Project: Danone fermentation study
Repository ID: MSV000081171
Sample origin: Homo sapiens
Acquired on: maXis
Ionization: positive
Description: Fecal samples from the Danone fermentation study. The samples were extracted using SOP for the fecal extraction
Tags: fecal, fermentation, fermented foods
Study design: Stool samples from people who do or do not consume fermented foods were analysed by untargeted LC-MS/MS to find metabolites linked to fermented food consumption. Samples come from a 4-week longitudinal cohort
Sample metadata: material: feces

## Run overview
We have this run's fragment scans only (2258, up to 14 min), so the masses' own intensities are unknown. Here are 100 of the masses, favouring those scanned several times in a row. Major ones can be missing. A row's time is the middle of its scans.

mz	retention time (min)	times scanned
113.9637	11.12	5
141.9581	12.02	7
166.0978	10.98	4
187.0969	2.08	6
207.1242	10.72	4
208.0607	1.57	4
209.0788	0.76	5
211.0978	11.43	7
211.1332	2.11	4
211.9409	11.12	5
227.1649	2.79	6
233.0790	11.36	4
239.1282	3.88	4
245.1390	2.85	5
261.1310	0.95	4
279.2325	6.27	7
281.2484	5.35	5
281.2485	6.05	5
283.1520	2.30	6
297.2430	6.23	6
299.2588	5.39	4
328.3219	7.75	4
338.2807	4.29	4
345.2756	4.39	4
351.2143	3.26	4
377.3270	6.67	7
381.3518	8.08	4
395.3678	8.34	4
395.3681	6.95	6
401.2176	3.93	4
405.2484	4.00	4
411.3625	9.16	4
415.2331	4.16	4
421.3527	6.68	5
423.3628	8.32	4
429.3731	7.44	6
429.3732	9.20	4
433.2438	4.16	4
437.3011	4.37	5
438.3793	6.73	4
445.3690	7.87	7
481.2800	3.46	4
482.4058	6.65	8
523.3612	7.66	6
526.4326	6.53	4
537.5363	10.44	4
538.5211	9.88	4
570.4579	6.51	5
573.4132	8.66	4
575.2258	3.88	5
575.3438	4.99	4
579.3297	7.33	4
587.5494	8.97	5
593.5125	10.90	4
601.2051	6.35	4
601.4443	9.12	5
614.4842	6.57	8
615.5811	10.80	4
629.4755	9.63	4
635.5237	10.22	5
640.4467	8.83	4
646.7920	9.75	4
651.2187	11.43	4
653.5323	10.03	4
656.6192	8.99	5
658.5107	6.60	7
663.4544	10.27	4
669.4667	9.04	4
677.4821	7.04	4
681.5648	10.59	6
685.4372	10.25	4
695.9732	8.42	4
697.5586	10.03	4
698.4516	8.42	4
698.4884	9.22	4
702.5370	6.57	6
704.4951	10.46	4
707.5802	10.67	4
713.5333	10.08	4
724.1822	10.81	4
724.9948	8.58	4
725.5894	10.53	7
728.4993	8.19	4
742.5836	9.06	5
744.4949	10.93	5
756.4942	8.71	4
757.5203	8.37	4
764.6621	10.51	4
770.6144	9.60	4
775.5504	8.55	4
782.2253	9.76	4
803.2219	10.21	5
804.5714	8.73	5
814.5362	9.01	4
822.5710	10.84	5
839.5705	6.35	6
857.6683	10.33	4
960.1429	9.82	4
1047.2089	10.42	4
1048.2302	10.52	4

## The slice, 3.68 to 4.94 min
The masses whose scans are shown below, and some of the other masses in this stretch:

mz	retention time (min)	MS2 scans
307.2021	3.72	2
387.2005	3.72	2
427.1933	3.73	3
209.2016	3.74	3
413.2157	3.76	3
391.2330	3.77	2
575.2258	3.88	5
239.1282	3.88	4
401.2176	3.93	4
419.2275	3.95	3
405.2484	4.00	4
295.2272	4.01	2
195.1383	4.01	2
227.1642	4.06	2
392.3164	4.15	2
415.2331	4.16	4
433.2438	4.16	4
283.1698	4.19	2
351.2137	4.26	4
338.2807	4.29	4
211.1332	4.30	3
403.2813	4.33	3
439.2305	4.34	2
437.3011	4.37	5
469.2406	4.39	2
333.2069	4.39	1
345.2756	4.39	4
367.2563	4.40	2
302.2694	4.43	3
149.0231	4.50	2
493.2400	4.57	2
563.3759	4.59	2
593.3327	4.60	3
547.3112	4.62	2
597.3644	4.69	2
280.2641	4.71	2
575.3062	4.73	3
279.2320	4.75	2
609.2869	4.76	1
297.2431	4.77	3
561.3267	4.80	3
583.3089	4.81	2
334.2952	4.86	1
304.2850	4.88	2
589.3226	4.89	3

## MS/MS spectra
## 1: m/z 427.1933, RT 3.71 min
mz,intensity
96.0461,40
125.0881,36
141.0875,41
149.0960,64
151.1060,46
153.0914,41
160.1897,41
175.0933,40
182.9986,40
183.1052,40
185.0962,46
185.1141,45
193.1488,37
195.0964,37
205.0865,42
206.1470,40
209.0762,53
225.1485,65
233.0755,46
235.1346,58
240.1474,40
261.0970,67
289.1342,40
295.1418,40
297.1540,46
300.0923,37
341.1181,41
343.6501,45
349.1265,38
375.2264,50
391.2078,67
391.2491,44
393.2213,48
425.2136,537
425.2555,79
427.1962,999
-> Best ion formula, uncertain: C19H32NaO9+. This ion alone may not settle the call.

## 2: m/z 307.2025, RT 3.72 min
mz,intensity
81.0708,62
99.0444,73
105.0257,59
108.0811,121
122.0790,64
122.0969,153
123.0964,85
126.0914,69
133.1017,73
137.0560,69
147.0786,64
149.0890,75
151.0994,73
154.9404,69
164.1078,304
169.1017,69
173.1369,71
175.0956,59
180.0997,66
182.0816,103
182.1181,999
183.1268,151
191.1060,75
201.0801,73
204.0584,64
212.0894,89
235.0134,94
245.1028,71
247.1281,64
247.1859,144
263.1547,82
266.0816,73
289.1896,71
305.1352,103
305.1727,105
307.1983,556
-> Formula candidates: C17H27N2O3+ 0.75. Top candidate: [M+H]+ of C17H26N2O3. Assuming C17H27N2O3+: fragment formulas: 182.1181 C10H16NO2+, 182.0816 C9H12NO3+, 164.1078 C10H14NO+, 133.1017 C10H13+, 126.0914 C7H12NO+, 122.0969 C8H12N+, 108.0811 C7H10N+, 99.0444 C5H7O2+, 81.0708 C6H9+.

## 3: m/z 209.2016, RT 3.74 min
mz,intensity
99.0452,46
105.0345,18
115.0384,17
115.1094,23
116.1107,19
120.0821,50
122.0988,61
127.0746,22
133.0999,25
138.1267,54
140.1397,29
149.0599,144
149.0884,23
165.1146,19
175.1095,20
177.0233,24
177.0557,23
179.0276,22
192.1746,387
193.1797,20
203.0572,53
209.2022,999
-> The ion is C13H25N2+.

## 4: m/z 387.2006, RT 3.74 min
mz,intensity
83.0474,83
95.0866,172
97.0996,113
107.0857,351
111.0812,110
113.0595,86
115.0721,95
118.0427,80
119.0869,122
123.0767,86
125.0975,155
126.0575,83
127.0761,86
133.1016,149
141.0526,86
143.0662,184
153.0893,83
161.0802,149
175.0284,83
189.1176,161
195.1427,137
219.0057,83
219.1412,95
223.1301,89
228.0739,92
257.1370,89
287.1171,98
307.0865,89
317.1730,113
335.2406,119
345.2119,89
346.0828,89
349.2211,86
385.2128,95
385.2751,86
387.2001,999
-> Small ions: 133.1016 C10H13+, 127.0761 C7H11O2+, 111.0812 C7H11O+, 107.0857 C8H11+.

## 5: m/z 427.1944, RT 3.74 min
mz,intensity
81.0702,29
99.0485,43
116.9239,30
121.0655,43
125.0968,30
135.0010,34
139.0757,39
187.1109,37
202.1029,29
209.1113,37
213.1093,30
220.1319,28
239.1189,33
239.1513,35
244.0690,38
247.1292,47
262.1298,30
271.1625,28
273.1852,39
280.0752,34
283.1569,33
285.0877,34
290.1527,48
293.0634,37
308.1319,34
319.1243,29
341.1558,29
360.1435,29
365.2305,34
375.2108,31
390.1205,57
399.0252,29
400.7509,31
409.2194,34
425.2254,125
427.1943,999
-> The ion is C19H32NaO9+. This ion alone may not settle the call.

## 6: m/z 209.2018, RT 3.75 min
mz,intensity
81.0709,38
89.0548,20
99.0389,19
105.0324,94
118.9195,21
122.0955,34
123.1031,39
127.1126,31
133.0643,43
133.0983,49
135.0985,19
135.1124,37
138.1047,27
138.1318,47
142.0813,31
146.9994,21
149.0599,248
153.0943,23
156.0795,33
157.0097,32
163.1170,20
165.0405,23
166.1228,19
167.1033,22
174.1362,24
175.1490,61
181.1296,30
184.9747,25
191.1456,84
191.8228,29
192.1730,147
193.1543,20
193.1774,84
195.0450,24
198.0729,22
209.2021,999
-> Best ion formula, uncertain: C13H25N2+. This scan alone may not settle the call.

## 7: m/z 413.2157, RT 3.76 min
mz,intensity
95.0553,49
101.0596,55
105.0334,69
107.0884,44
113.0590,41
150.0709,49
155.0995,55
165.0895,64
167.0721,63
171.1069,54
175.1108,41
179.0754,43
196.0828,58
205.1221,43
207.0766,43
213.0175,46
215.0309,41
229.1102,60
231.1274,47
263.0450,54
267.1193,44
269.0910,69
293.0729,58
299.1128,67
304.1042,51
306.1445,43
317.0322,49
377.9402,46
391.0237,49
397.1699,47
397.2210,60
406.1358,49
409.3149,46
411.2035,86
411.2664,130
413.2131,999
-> The ion is C19H34NaO8+. This ion alone may not settle the call.

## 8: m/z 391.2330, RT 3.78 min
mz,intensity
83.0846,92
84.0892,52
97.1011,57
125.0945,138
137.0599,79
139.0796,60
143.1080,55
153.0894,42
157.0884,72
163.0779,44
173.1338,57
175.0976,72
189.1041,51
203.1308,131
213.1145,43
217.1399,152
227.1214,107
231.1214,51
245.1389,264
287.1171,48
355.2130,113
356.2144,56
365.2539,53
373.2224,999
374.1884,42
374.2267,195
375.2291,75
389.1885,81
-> C20H31N4O4+; most likely C20H30N4O4 as [M+H]+. No structure assigned. This scan alone may not settle the call.
Annotated peaks:
97.1011 C7H13+
137.0599 C8H9O2+
173.1338 C13H17+
203.1308 C13H17NO+•
213.1145 C12H13N4+
245.1389 C13H17N4O+
355.2130 C20H27N4O2+
373.2224 C20H29N4O3+

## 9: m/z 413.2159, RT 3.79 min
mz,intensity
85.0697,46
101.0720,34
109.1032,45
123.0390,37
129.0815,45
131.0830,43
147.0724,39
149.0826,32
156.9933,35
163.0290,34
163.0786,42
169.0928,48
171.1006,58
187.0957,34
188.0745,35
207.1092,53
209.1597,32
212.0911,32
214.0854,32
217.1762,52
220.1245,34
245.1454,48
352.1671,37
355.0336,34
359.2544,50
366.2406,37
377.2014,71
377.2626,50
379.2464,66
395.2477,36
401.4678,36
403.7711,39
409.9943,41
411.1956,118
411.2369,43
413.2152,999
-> Elutes with scan 8, and the two masses fit one molecule, C20H30N4O4, as [M+H]+ there and [M+Na]+ here. Going by this scan only: The ion is C19H34NaO8+. This ion alone may not settle the call.

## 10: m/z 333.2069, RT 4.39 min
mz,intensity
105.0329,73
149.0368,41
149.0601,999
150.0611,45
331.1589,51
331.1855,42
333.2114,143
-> The ion is C20H29O4+.
Annotated peaks:
105.0329 C7H5O+
149.0601 C9H9O2+

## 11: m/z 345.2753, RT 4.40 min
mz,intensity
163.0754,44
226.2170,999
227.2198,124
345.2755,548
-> Likely CCCCCCCCCCCC(=O)NCCN(CCO)CC(=O)O or a close isomer (C18H36N2O4, [M+H]+). Class: Carboxylic acids and derivatives.
Annotated peaks:
163.0754 C10H11O2+
226.2170 C14H28NO+
345.2755 C18H37N2O4+ precursor

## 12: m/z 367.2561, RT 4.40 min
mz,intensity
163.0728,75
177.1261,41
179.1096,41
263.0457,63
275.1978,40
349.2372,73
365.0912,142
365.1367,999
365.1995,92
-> Appears at about the same time as scan 11, and the two masses fit one molecule, C18H36N2O4, as [M+H]+ there and [M+Na]+ here. The ion is then C18H36N2NaO4+.

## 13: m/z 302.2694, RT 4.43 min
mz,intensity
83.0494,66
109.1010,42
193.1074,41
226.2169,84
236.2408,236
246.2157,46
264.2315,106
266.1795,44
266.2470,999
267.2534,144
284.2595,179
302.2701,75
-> Best ion formula, uncertain: C17H36NO3+. This scan alone may not settle the call.
Annotated peaks:
83.0494 C5H7O+
109.1010 C8H13+
226.2169 C14H28NO+
266.2470 C17H32NO+
284.2595 C17H34NO2+
302.2701 C17H36NO3+ precursor
Structure candidates for C17H35NO3 [M+H]+, most likely first:
0.12 2-dodecyl-5-(hydroxymethyl)pyrrolidine-3,4-diol, CCCCCCCCCCCCC1NC(CO)C(O)C1O
0.10 2-(hydroxymethyl)-6-undecylpiperidine-3,4-diol, CCCCCCCCCCCC1CC(O)C(O)C(CO)N1
0.03 5-dodecoxypiperidine-3,4-diol, CCCCCCCCCCCCOC1CNCC(O)C1O
0.75 none of these

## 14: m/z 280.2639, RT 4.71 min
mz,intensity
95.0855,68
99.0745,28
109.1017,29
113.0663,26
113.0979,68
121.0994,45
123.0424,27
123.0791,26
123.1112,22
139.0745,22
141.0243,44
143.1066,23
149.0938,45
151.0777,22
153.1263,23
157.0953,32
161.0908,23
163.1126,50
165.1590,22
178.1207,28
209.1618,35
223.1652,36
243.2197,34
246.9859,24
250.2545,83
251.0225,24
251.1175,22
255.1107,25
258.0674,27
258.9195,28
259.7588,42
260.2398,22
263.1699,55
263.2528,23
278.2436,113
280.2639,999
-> Best ion formula, uncertain: C18H34NO+.

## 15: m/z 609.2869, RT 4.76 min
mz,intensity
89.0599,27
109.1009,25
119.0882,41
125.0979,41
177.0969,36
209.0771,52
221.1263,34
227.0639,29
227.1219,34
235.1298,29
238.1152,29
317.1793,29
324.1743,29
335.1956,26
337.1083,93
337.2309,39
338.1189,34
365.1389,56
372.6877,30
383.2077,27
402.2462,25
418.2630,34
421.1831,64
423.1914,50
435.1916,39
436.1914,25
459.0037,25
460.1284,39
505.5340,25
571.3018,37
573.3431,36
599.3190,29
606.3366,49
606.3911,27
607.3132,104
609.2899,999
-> Small ions: 109.1009 C8H13+, 89.0599 C4H9O2+.

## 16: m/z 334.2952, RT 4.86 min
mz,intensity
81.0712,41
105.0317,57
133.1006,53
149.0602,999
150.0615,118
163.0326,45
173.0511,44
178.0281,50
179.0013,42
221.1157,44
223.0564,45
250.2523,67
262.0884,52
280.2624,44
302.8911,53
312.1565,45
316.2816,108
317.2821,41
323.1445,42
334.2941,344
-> Best ion formula, uncertain: C18H40NO4+.

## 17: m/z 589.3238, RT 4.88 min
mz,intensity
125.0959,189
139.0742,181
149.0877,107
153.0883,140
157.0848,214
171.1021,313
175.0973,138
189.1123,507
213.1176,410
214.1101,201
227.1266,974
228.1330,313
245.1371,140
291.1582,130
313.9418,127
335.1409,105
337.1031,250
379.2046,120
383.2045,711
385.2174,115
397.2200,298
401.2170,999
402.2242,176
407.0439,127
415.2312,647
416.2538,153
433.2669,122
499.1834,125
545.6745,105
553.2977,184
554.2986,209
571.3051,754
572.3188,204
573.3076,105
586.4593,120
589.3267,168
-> The ion is C29H49O12+. This scan alone may not settle the call.

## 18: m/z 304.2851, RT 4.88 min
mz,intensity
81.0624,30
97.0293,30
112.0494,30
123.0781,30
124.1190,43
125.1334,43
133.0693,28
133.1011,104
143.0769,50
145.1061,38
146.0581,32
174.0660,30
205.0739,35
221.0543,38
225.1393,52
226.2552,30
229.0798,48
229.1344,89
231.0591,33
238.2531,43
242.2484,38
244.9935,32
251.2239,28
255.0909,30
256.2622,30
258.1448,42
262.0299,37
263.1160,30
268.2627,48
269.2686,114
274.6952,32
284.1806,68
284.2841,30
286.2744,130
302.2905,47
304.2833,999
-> The ion is C17H38NO3+.

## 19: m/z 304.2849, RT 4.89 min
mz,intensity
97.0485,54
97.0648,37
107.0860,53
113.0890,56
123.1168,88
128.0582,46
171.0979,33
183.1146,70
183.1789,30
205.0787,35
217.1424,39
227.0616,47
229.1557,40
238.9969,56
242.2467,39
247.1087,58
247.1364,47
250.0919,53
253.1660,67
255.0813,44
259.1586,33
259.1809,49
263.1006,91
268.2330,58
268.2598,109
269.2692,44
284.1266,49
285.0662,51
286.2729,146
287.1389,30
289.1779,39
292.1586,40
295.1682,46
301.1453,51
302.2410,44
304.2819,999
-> No annotation.

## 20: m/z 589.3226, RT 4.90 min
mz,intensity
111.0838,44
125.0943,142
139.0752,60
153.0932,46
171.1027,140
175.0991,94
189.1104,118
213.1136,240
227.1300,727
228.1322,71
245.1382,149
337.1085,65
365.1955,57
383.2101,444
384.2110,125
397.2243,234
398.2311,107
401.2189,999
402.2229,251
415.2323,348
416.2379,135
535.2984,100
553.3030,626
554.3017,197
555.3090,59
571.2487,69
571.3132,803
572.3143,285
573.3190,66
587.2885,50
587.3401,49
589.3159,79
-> Best ion formula, uncertain: C29H49O12+.
Annotated peaks:
139.0752 C8H11O2+
171.1027 C9H15O3+
213.1136 C11H17O4+
245.1382 C12H21O5+
365.1955 C20H29O6+
397.2243 C21H33O7+
398.2311 C21H34O7+•
401.2189 C20H33O8+
415.2323 C21H35O8+
553.3030 C29H45O10+
571.3132 C29H47O11+

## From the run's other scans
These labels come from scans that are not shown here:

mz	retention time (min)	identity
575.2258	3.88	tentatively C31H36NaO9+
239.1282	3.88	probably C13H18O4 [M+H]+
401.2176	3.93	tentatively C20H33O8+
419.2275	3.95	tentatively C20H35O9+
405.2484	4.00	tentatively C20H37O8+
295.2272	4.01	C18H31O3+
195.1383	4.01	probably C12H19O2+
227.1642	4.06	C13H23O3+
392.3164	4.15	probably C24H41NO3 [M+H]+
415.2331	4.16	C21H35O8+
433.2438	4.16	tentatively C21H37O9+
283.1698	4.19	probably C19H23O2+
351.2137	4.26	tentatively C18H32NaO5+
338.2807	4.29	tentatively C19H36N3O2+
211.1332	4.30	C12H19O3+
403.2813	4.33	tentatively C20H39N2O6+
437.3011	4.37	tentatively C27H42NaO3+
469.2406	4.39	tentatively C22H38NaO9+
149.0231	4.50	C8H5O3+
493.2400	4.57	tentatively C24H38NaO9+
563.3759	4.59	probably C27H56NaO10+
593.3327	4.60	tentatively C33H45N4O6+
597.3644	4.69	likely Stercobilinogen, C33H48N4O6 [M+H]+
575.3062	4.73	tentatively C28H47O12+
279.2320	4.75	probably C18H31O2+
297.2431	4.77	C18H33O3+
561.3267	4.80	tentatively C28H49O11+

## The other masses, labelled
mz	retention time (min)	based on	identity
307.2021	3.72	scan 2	unknown
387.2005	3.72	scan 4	unknown
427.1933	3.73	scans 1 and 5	tentatively C19H32NaO9+
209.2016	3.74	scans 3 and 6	probably C13H25N2+
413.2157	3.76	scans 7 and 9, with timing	probably C19H34NaO8+, though it may just be [M+Na]+ of the molecule that gives 391.2330 (C20H30N4O4)
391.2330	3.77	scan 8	probably C20H30N4O4 [M+H]+
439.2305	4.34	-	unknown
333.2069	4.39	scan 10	C20H29O4+
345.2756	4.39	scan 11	likely CCCCCCCCCCCC(=O)NCCN(CCO)CC(=O)O or an isomer, C18H36N2O4 [M+H]+, usually a lab contaminant
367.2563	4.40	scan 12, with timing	probably [M+Na]+ of the molecule that gives 345.2756 (likely CCCCCCCCCCCC(=O)NCCN(CCO)CC(=O)O or an isomer), usually a lab contaminant
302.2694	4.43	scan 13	tentatively C17H36NO3+
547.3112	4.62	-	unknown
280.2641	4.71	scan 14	tentatively C18H34NO+
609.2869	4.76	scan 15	unknown
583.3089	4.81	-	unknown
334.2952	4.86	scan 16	tentatively C18H40NO4+
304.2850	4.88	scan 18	probably C17H38NO3+
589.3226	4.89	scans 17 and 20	probably C29H49O12+

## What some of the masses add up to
- At 4.39 min, 2 masses probably come from one molecule, likely CCCCCCCCCCCC(=O)NCCN(CCO)CC(=O)O or an isomer (C18H36N2O4), usually a lab contaminant: 345.2756 [M+H]+ and 367.2563 [M+Na]+.